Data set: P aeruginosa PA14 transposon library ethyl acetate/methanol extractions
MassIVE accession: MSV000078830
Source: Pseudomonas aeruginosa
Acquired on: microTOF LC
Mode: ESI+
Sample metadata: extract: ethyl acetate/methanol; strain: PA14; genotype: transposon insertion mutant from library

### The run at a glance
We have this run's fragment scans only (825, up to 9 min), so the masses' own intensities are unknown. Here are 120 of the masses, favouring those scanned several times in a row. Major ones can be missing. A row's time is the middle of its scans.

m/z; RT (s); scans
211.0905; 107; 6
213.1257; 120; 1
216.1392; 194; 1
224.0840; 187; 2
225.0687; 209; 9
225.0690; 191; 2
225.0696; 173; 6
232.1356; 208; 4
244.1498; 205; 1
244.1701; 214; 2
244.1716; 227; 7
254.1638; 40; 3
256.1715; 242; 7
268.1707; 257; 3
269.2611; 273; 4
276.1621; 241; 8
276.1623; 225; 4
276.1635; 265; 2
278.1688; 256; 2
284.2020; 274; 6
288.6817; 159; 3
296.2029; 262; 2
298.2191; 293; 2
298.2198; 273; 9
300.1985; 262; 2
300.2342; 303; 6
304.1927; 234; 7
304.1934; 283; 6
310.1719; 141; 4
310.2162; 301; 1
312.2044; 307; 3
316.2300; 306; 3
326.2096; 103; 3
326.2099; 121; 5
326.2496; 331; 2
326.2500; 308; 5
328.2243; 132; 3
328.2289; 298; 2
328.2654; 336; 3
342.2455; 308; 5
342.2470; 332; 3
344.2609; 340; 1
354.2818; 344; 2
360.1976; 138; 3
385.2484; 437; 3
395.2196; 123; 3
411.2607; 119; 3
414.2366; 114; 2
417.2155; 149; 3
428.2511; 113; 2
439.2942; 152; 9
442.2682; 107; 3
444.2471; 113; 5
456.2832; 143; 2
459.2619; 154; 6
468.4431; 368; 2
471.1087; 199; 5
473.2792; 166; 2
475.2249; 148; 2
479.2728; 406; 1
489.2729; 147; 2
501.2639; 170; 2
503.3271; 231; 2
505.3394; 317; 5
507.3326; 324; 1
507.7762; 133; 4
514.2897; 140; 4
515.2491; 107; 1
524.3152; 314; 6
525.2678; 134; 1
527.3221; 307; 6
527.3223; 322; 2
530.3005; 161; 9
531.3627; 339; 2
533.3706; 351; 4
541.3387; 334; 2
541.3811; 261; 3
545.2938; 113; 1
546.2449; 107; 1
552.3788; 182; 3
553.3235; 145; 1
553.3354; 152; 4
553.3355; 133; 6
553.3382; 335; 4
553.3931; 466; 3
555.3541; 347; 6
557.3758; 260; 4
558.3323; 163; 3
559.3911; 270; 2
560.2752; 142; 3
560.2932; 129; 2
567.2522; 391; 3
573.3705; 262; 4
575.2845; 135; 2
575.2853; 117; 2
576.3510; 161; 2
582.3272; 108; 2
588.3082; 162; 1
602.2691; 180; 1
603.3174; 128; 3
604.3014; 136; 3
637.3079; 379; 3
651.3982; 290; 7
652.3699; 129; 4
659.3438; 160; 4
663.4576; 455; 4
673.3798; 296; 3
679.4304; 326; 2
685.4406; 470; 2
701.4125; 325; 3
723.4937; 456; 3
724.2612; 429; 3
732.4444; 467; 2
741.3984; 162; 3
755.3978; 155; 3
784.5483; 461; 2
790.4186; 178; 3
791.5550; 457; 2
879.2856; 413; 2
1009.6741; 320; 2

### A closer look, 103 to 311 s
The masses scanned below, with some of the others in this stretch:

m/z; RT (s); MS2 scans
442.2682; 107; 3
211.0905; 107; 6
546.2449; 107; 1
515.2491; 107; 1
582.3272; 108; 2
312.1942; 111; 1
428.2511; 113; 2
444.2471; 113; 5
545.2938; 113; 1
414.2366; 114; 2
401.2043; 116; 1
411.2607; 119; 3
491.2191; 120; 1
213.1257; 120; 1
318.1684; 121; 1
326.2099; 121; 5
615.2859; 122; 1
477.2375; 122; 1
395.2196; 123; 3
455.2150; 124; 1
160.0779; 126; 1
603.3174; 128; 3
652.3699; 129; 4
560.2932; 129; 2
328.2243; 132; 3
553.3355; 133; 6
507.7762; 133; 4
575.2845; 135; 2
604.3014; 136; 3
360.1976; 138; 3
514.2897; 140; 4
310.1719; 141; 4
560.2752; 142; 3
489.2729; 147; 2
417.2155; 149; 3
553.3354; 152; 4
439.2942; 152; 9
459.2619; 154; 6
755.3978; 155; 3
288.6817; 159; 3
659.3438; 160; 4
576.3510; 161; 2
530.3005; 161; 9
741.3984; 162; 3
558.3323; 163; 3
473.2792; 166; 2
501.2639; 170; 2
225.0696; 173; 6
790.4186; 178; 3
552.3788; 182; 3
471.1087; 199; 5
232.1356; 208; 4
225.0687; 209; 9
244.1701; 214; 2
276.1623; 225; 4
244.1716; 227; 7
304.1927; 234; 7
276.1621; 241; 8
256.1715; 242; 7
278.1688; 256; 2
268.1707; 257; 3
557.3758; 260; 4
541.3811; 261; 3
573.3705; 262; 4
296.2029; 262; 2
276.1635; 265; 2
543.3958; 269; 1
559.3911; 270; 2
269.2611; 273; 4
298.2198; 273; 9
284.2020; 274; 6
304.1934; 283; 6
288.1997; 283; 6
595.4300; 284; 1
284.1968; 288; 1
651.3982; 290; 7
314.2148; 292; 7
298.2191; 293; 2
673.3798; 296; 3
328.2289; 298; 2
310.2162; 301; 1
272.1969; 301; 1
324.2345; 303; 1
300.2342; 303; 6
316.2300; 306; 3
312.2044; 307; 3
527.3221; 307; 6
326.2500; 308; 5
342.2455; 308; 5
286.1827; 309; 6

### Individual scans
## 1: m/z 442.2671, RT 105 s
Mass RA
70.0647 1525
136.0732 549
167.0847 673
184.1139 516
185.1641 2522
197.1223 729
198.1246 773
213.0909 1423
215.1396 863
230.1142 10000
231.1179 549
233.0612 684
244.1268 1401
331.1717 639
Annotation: Likely formula C20H35N5O6 ([M+H]+, ion C20H36N5O6+). This scan alone may not settle the call.
Fragment ions: 70.0647 C4H8N+; 167.0847 C13H11+; 184.1139 C13H14N+; 185.1641 C10H21N2O+; 197.1223 C5H17N4O4+; 198.1246 C9H16N3O2+; 213.0909 C14H13O2+; 215.1396 C10H19N2O3+; 230.1142 C9H16N3O4+; 233.0612 C16H9O2+

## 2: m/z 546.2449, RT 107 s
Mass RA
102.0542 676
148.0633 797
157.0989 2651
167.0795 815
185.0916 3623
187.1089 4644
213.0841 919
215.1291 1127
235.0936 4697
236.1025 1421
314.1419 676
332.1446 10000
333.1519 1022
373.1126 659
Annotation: Likely formula C22H35N5O11 ([M+H]+, ion C22H36N5O11+). Likely class: Polypeptides. This scan alone may not settle the call.
Fragment ions: 102.0542 C4H8NO2+; 157.0989 C7H13N2O2+; 185.0916 C8H13N2O3+; 187.1089 C8H15N2O3+; 213.0841 C4H13N4O6+; 235.0936 C8H15N2O6+; 236.1025 C11H14N3O3+; 314.1419 C11H24NO9+; 373.1126 C16H21O10+
Possible structures for C22H35N5O11 [M+H]+ (probability): CC(C)C(NC(=O)C(N)CC(=O)O)C(=O)N1CCCC1C(=O)NC(CO)C(=O)NC(CCC(=O)O)C(=O)O (in silico) (0.19); something else (0.81)

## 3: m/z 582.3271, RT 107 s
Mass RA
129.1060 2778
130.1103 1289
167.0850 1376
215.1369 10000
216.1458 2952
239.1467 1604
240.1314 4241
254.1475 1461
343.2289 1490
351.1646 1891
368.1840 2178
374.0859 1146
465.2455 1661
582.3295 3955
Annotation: Likely formula C26H43N7O8 ([M+H]+, ion C26H44N7O8+). Likely class: Polypeptides. This scan alone may not settle the call.
Fragment ions: 167.0850 C13H11+; 216.1458 C8H18N5O2+; 368.1840 C17H26N3O6+; 582.3295 precursor
Possible structures for C26H43N7O8 [M+H]+ (probability): CC(C)C(NC(=O)C1CCCN1C(=O)C(CCCCN)NC(=O)C(CCC(N)=O)NC(=O)C1CCC(=O)N1)C(=O)O (in silico) (0.14); something else (0.86)

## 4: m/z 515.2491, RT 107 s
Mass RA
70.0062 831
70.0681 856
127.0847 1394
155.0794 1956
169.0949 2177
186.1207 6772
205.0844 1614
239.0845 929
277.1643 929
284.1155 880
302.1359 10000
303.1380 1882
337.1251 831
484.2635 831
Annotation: Likely formula C21H34N6O9 ([M+H]+, ion C21H35N6O9+). This scan alone may not settle the call.
Fragment ions: 284.1155 C13H18NO6+
Possible structures for C21H34N6O9 [M+H]+ (probability): CC(C)C(NC(=O)C(N)CC(N)=O)C(=O)N1CCCC1C(=O)NCC(=O)NC(CCC(=O)O)C(=O)O (in silico) (0.17); something else (0.83)

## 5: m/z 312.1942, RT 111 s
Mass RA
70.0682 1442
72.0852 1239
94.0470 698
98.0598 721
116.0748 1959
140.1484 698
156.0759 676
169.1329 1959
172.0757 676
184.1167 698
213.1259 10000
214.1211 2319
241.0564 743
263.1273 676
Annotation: Likely Val-pro-pro, CC(C)C(N)C(=O)N1CCCC1C(=O)N1CCCC1C(=O)O or a close isomer (C15H25N3O4, [M+H]+).
Fragment ions: 98.0598 C5H8NO+; 156.0759 C6H10N3O2+; 169.1329 C9H17N2O+
Possible structures for C15H25N3O4 [M+H]+ (probability): Val-pro-pro, CC(C)C(N)C(=O)N1CCCC1C(=O)N1CCCC1C(=O)O (0.43); CCCC(N)C(=O)N1CCCC1C(=O)N1CCCC1C(=O)O (in silico) (0.04); something else (0.53)

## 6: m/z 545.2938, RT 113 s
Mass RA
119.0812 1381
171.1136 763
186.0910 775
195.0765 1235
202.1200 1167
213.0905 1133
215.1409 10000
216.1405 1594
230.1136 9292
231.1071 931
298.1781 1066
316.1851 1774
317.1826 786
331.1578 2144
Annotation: Likely formula C23H40N6O9 ([M+H]+, ion C23H41N6O9+). This scan alone may not settle the call.
Fragment ions: 119.0812 C4H11N2O2+; 171.1136 C8H15N2O2+; 186.0910 C12H12NO+; 195.0765 C9H11N2O3+; 216.1405 C14H18NO+; 230.1136 C9H16N3O4+
Possible structures for C23H40N6O9 [M+H]+ (probability): CC(C)C(NC(=O)C1CCCN1C(=O)C(NC(=O)C(CCC(N)=O)NC(=O)C(N)C(C)O)C(C)O)C(=O)O (in silico) (0.14); something else (0.86)

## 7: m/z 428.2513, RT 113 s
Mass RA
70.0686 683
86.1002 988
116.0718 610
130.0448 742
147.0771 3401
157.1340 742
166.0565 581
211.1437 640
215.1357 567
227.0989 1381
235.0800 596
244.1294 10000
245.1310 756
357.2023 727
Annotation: Likely formula C19H33N5O6 ([M+H]+, ion C19H34N5O6+). Likely class: Polypeptides. This scan alone may not settle the call.
Fragment ions: 116.0718 C5H10NO2+; 147.0771 C5H11N2O3+; 157.1340 C8H17N2O+; 211.1437 C11H19N2O2+; 227.0989 C5H15N4O6+; 244.1294 C10H18N3O4+; 357.2023 C17H29N2O6+
Possible structures for C19H33N5O6 [M+H]+ (probability): CCC(C)C(NC(=O)C(C)N)C(=O)N1CCCC1C(=O)NC(CCC(N)=O)C(=O)O (in silico) (0.11); CC(C)CC(NC(=O)C(C)N)C(=O)N1CCCC1C(=O)NC(CCC(N)=O)C(=O)O (in silico) (0.07); something else (0.82)

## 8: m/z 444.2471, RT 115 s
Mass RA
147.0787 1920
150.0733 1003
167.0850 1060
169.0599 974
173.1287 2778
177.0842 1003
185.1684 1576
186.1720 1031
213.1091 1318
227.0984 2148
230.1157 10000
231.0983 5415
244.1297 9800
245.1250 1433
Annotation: Likely formula C19H33N5O7 ([M+H]+, ion C19H34N5O7+). This scan alone may not settle the call.
Fragment ions: 167.0850 C13H11+; 169.0599 C7H9N2O3+; 173.1287 C8H17N2O2+; 186.1720 C8H20N5+; 213.1091 C6H17N2O6+; 227.0984 C5H15N4O6+; 231.0983 C9H15N2O5+; 244.1297 C10H18N3O4+; 245.1250 C9H17N4O4+
Possible structures for C19H33N5O7 [M+H]+ (probability): CC(C)C(NC(=O)C(N)C(C)O)C(=O)N1CCCC1C(=O)NC(CCC(N)=O)C(=O)O (in silico) (0.07); CCC(C)C(NC(=O)C(N)CO)C(=O)N1CCCC1C(=O)NC(CCC(N)=O)C(=O)O (in silico) (0.05); something else (0.88)

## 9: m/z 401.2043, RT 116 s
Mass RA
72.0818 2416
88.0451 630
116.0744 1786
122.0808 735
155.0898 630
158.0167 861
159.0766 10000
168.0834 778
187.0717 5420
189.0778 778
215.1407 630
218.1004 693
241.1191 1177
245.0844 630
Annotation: Likely formula C17H28N4O7 ([M+H]+, ion C17H29N4O7+). This scan alone may not settle the call.
Fragment ions: 72.0818 C4H10N+; 122.0808 C4H12NO3+; 159.0766 C6H11N2O3+; 187.0717 C7H11N2O4+; 241.1191 C11H17N2O4+
Possible structures for C17H28N4O7 [M+H]+ (probability): CC(C)C(N)C(=O)N1CCCC1C(=O)NCC(=O)NC(CCC(=O)O)C(=O)O (in silico) (0.15); something else (0.85)

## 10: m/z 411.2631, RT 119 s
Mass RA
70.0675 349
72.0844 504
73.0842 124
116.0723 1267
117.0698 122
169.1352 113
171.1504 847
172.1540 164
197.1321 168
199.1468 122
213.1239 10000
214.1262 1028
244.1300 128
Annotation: Likely CC(C)C(N)C(=O)NC(C(=O)N1CCCC1C(=O)N1CCCC1C(=O)O)C(C)C or a close isomer (C20H34N4O5, [M+H]+). Likely class: Polypeptides.
Fragment ions: 116.0723 C5H10NO2+; 171.1504 C9H19N2O+; 213.1239 C10H17N2O3+

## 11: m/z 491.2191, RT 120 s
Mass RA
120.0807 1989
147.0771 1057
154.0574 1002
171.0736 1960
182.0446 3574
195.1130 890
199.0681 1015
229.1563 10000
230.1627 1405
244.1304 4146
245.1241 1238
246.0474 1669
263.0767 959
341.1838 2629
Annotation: Ion formula probably C20H35N4O8S+.
Fragment ions: 120.0807 C8H10N+; 147.0771 C5H11N2O3+; 182.0446 C8H8NO4+; 195.1130 C10H15N2O2+; 245.1241 C9H17N4O4+

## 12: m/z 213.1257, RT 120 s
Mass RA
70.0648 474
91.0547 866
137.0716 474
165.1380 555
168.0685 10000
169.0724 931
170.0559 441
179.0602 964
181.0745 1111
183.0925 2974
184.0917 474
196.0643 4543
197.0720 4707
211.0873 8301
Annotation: Ion formula probably C10H17N2O3+. Possibly formed in the source. Much of the strong signal is not assigned to this ion.

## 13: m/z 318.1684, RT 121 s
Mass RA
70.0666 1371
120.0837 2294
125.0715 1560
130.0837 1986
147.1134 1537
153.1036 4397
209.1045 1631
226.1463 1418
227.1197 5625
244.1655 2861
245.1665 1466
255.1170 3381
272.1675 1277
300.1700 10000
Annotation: Ion formula probably C18H24NO4+. This scan alone may not settle the call. Much of the strong signal is not assigned to this ion.

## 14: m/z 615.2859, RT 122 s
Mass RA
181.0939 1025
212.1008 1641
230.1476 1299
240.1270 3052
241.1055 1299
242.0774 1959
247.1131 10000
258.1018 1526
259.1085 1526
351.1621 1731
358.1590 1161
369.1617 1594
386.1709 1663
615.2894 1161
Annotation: Likely formula C26H42N6O9S ([M+H]+, ion C26H43N6O9S+). This scan alone may not settle the call.
Fragment ions: 181.0939 C4H13N4O4+; 230.1476 C10H20N3O3+
Possible structures for C26H42N6O9S [M+H]+ (probability): CSCCC(NC(=O)C1CCCN1C(=O)C(CCC(=O)O)NC(=O)C(CCCCN)NC(=O)C1CCC(=O)N1)C(=O)O (in silico) (0.17); something else (0.83)

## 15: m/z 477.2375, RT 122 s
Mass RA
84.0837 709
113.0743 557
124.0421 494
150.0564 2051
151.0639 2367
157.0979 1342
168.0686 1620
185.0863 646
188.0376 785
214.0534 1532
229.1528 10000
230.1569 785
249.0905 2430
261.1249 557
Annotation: Likely formula C20H36N4O7S ([M+H]+, ion C20H37N4O7S+).
Fragment ions: 124.0421 C3H10NO2S+; 157.0979 C7H13N2O2+; 168.0686 C5H14NO3S+; 188.0376 C7H10NO3S+; 214.0534 C9H12NO3S+; 229.1528 C11H21N2O3+
Possible structures for C20H36N4O7S [M+H]+ (probability): CCC(C)C(NC(=O)C1CCCN1C(=O)C(CCS(C)=O)NC(=O)C(N)C(C)O)C(=O)O (in silico) (0.08); CC(C)CC(NC(=O)C1CCCN1C(=O)C(CCS(C)=O)NC(=O)C(N)C(C)O)C(=O)O (in silico) (0.03); something else (0.89)

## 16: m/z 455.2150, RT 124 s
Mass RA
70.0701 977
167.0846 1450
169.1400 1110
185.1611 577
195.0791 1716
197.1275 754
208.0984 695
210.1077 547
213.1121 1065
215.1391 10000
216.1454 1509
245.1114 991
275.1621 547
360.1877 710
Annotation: Likely formula C20H30N4O8 ([M+H]+, ion C20H31N4O8+). This scan alone may not settle the call.
Fragment ions: 167.0846 C13H11+; 197.1275 C10H17N2O2+; 208.0984 C11H14NO3+; 210.1077 C6H16N3O5+; 215.1391 C10H19N2O3+
Possible structures for C20H30N4O8 [M+H]+ (probability): CC(C)C(NC(=O)C1CCCN1C(=O)C(CCC(=O)O)NC(=O)C1CCC(=O)N1)C(=O)O (in silico) (0.13); something else (0.87)

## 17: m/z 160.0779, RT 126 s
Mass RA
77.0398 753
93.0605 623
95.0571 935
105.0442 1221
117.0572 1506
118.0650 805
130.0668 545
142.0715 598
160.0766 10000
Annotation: Likely formula C10H9NO ([M+H]+, ion C10H10NO+).
Fragment ions: 77.0398 C6H5+; 118.0650 C8H8N+; 130.0668 C9H8N+; 160.0766 precursor
Possible structures for C10H9NO [M+H]+ (probability): Hydroxymethylquinoline, Cc1cc(O)c2ccccc2n1 (0.22); quinolin-4-ylmethanol, OCc1ccnc2ccccc12 (0.05); something else (0.73)

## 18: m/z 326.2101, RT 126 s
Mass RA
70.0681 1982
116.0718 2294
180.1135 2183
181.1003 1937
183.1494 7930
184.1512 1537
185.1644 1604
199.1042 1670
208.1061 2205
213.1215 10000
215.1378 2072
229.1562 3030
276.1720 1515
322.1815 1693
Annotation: Ion formula probably C16H28N3O4+. This scan alone may not settle the call.
Fragment ions: 116.0718 C5H10NO2+; 180.1135 C9H14N3O+; 181.1003 C14H13+; 183.1494 C10H19N2O+; 185.1644 C10H21N2O+; 208.1061 C10H14N3O2+; 213.1215 C10H17N2O3+; 215.1378 C10H19N2O3+; 229.1562 C11H21N2O3+; 276.1720 C15H22N3O2+
Possible structures for C16H27N3O4 [M+H]+ (probability): Ile-Pro-Pro, CCC(C)C(N)C(=O)N1CCCC1C(=O)N1CCCC1C(=O)O (0.22); Leu-Pro-Pro, CC(C)CC(N)C(=O)N1CCCC1C(=O)N1CCCC1C(=O)O (0.21); something else (0.57)

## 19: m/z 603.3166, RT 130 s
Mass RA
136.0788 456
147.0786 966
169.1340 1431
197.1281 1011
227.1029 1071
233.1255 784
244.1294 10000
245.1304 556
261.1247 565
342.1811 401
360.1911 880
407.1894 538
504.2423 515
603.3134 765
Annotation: Tentatively CC(C)C(N)C(=O)N1CCCC1C(=O)NC(Cc1ccc(O)cc1)C(=O)N1CCCC1C(=O)NC(CCC(N)=O)C(=O)O or a related isomer (C29H42N6O8, [M+H]+). Likely class: Polypeptides.
Fragment ions: 169.1340 C9H17N2O+; 197.1281 C10H17N2O2+; 233.1255 C8H17N4O4+; 244.1294 C10H18N3O4+; 504.2423 C24H34N5O7+; 603.3134 precursor

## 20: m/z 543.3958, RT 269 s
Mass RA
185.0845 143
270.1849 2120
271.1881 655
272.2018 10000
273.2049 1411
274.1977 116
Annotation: Ion formula probably C36H51N2O2+.
Fragment ions: 270.1849 C18H24NO+; 272.2018 C18H26NO+

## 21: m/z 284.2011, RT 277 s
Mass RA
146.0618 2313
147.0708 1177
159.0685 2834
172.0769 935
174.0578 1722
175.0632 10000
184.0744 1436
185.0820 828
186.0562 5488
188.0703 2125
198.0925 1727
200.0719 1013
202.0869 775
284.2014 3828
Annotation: Likely calcium adduct ion: CaC13H30N3O+.

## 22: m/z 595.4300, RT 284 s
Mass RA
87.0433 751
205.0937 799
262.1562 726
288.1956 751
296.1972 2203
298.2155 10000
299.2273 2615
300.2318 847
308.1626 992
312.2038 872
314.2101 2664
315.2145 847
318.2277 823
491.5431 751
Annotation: Ion formula probably C40H55N2O2+. This scan alone may not settle the call.
Fragment ions: 87.0433 C4H7O2+; 262.1562 C19H20N+; 288.1956 C18H26NO2+; 298.2155 C20H28NO+; 308.1626 C20H22NO2+; 314.2101 C20H28NO2+

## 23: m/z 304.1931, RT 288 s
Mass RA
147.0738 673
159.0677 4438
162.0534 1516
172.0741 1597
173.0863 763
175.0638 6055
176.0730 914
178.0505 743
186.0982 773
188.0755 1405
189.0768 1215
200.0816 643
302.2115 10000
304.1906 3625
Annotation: Ion formula probably C18H26NO3+. This scan alone may not settle the call.
Fragment ions: 162.0534 C9H8NO2+; 172.0741 C11H10NO+; 178.0505 C9H8NO3+; 304.1906 precursor

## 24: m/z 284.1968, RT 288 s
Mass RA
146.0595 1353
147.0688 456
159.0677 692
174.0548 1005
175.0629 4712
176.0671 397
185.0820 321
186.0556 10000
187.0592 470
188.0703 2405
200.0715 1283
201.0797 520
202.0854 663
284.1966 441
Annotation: Likely calcium adduct ion: CaC13H30N3O+.

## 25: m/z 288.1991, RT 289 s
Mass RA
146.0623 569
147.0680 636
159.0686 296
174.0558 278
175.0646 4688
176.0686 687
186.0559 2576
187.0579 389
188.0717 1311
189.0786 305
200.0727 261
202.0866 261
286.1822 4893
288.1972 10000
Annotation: Likely calcium adduct ion: CaC17H30N+.

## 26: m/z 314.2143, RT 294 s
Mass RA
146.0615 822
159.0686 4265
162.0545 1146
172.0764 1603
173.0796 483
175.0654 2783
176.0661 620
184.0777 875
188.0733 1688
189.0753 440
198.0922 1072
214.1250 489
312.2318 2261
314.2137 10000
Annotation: Likely formula C20H27NO2 ([M+H]+, ion C20H28NO2+).
Fragment ions: 146.0615 C9H8NO+; 162.0545 C9H8NO2+; 172.0764 C11H10NO+; 184.0777 C12H10NO+; 198.0922 C13H12NO+; 214.1250 C14H16NO+; 314.2137 precursor
Possible structures for C20H27NO2 [M+H]+ (probability): 1-hydroxy-2-[(Z)-undec-4-enyl]quinolin-4-one, CCCCCCC=CCCCc1cc(=O)c2ccccc2n1O (0.07); 1-methoxy-3-methyl-2-[(E)-non-2-enyl]quinolin-4-one, CCCCCCC=CCc1c(C)c(=O)c2ccccc2n1OC (0.05); something else (0.88)

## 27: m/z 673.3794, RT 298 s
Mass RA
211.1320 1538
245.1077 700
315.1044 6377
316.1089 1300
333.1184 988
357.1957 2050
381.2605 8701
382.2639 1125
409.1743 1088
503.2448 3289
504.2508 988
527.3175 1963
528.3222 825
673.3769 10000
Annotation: Tentatively Rha-Rha-C10-C10, CCCCCCCC(CC(=O)O)OC(=O)CC(CCCCCCC)OC1OC(C)C(O)C(O)C1OC1OC(C)C(O)C(O)C1O or a related isomer (C32H58O13, [M+Na]+). Likely class: Fatty Acyls.
Fragment ions: 409.1743 C17H29O11+; 527.3175 C26H48NaO9+; 673.3769 precursor

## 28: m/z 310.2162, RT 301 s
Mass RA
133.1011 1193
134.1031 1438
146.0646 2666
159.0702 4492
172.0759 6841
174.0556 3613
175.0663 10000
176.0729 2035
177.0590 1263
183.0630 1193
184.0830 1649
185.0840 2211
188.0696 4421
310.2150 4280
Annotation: Ion formula probably C21H28NO+. This scan alone may not settle the call. Much of the strong signal is not assigned to this ion.

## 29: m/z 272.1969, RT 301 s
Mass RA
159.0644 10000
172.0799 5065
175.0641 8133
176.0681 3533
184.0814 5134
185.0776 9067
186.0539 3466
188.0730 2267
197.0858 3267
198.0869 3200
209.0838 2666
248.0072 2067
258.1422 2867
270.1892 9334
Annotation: Likely magnesium adduct ion: MgC13H27N3Na+. This scan alone may not settle the call.

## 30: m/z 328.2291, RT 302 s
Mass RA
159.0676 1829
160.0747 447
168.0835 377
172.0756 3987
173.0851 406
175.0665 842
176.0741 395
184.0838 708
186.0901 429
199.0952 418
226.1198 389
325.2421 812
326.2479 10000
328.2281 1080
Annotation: Ion formula probably C21H30NO2+. This scan alone may not settle the call.

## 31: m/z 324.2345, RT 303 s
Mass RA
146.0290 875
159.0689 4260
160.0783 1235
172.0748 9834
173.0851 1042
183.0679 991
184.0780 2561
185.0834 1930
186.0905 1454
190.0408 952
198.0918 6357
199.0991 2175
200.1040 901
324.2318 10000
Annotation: Ion formula probably C22H30NO+.
Fragment ions: 172.0748 C11H10NO+; 186.0905 C12H12NO+; 198.0918 C13H12NO+; 324.2318 precursor

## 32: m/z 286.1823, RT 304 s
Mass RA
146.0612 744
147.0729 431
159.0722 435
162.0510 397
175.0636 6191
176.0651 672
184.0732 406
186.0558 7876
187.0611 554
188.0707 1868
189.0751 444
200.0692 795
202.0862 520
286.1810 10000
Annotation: Likely calcium adduct ion: CaC15H29NNa+.

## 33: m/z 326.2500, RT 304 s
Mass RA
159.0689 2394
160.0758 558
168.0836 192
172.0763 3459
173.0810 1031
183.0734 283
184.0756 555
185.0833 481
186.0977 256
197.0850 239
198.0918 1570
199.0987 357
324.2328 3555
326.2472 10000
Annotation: Likely formula C22H31NO ([M+H]+, ion C22H32NO+). Likely class: Quinolines and derivatives.
Fragment ions: 160.0758 C10H10NO+; 172.0763 C11H10NO+; 184.0756 C12H10NO+; 198.0918 C13H12NO+; 326.2472 precursor

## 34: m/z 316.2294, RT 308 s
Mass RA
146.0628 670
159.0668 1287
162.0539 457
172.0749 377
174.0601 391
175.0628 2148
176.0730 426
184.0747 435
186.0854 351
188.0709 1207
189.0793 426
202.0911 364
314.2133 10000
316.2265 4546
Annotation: Likely formula C20H29NO2 ([M+H]+, ion C20H30NO2+).

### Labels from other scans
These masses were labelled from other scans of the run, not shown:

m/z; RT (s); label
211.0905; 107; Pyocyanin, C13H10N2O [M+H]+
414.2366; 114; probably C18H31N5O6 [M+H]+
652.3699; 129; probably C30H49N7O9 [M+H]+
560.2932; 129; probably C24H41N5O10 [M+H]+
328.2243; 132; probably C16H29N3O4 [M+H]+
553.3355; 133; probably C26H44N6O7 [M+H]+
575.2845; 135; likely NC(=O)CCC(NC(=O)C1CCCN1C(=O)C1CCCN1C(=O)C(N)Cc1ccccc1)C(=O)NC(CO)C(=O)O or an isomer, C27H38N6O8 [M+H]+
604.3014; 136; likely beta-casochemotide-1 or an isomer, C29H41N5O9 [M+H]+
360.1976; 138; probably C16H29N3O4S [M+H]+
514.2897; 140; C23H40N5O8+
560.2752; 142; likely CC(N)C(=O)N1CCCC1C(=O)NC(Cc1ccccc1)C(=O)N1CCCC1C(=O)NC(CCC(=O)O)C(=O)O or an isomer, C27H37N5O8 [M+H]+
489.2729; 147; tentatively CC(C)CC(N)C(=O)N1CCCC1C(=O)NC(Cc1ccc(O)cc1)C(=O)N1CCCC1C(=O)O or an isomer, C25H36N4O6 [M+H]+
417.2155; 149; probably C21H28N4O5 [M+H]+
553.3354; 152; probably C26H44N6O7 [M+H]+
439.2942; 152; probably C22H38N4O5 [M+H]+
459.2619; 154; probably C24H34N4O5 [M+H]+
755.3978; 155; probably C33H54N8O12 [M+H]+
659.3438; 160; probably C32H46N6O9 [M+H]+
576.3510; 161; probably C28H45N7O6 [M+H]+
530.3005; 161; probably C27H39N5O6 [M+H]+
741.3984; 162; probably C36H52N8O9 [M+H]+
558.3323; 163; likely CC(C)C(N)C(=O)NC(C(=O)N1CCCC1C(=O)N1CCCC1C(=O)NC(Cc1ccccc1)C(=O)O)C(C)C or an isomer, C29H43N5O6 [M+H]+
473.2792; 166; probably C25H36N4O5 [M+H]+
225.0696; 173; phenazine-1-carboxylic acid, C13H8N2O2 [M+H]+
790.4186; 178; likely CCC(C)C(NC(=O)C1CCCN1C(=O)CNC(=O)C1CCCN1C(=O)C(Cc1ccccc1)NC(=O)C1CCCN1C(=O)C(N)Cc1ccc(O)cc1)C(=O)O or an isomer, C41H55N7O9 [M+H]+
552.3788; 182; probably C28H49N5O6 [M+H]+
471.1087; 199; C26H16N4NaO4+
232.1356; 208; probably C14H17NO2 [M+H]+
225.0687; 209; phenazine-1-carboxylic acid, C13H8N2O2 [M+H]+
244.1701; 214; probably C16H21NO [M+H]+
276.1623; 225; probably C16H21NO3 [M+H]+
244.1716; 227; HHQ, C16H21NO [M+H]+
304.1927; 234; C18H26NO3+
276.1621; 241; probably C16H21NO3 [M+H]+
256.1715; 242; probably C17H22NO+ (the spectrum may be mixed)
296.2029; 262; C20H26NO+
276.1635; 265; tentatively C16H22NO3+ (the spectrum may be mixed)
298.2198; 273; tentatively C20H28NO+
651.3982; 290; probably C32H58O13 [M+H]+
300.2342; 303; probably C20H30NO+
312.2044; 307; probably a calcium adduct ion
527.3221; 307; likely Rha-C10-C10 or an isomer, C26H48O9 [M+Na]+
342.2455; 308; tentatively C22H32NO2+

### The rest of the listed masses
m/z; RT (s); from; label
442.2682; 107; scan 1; probably C20H35N5O6 [M+H]+
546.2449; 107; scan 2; probably C22H35N5O11 [M+H]+
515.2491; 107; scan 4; probably C21H34N6O9 [M+H]+
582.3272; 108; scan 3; probably C26H43N7O8 [M+H]+
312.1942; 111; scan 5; likely Val-pro-pro or an isomer, C15H25N3O4 [M+H]+
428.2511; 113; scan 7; probably C19H33N5O6 [M+H]+
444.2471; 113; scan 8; probably C19H33N5O7 [M+H]+
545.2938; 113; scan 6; probably C23H40N6O9 [M+H]+
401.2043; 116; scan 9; probably C17H28N4O7 [M+H]+
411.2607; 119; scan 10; likely CC(C)C(N)C(=O)NC(C(=O)N1CCCC1C(=O)N1CCCC1C(=O)O)C(C)C or an isomer, C20H34N4O5 [M+H]+
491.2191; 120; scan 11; tentatively C20H35N4O8S+
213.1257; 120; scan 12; tentatively C10H17N2O3+ (the spectrum may be mixed)
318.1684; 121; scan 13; tentatively C18H24NO4+ (the spectrum may be mixed)
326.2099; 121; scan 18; tentatively C16H28N3O4+
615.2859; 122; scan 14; probably C26H42N6O9S [M+H]+
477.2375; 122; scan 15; probably C20H36N4O7S [M+H]+
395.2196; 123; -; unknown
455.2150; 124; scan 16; probably C20H30N4O8 [M+H]+
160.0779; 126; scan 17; probably C10H9NO [M+H]+
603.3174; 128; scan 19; tentatively CC(C)C(N)C(=O)N1CCCC1C(=O)NC(Cc1ccc(O)cc1)C(=O)N1CCCC1C(=O)NC(CCC(N)=O)C(=O)O or an isomer, C29H42N6O8 [M+H]+
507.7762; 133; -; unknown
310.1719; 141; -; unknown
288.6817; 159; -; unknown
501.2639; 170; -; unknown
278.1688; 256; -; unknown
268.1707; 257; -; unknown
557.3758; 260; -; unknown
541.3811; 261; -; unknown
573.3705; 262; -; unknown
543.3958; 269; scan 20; tentatively C36H51N2O2+
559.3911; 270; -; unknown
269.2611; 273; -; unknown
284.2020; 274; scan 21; probably a calcium adduct ion
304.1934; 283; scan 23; tentatively C18H26NO3+
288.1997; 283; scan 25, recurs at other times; probably a calcium adduct ion (perhaps background, or a peak's tail)
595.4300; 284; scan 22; tentatively C40H55N2O2+
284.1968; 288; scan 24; probably a calcium adduct ion
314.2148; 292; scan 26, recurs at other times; probably C20H27NO2 [M+H]+ (perhaps background, or a peak's tail)
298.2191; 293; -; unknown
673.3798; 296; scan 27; tentatively Rha-Rha-C10-C10 or an isomer, C32H58O13 [M+Na]+
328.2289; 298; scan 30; tentatively C21H30NO2+
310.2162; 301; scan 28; tentatively C21H28NO+ (the spectrum may be mixed)
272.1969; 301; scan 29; probably a magnesium adduct ion
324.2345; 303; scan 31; tentatively C22H30NO+
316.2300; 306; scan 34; probably C20H29NO2 [M+H]+
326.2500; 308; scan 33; probably C22H31NO [M+H]+
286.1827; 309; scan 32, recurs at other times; probably a calcium adduct ion (perhaps background, or a peak's tail)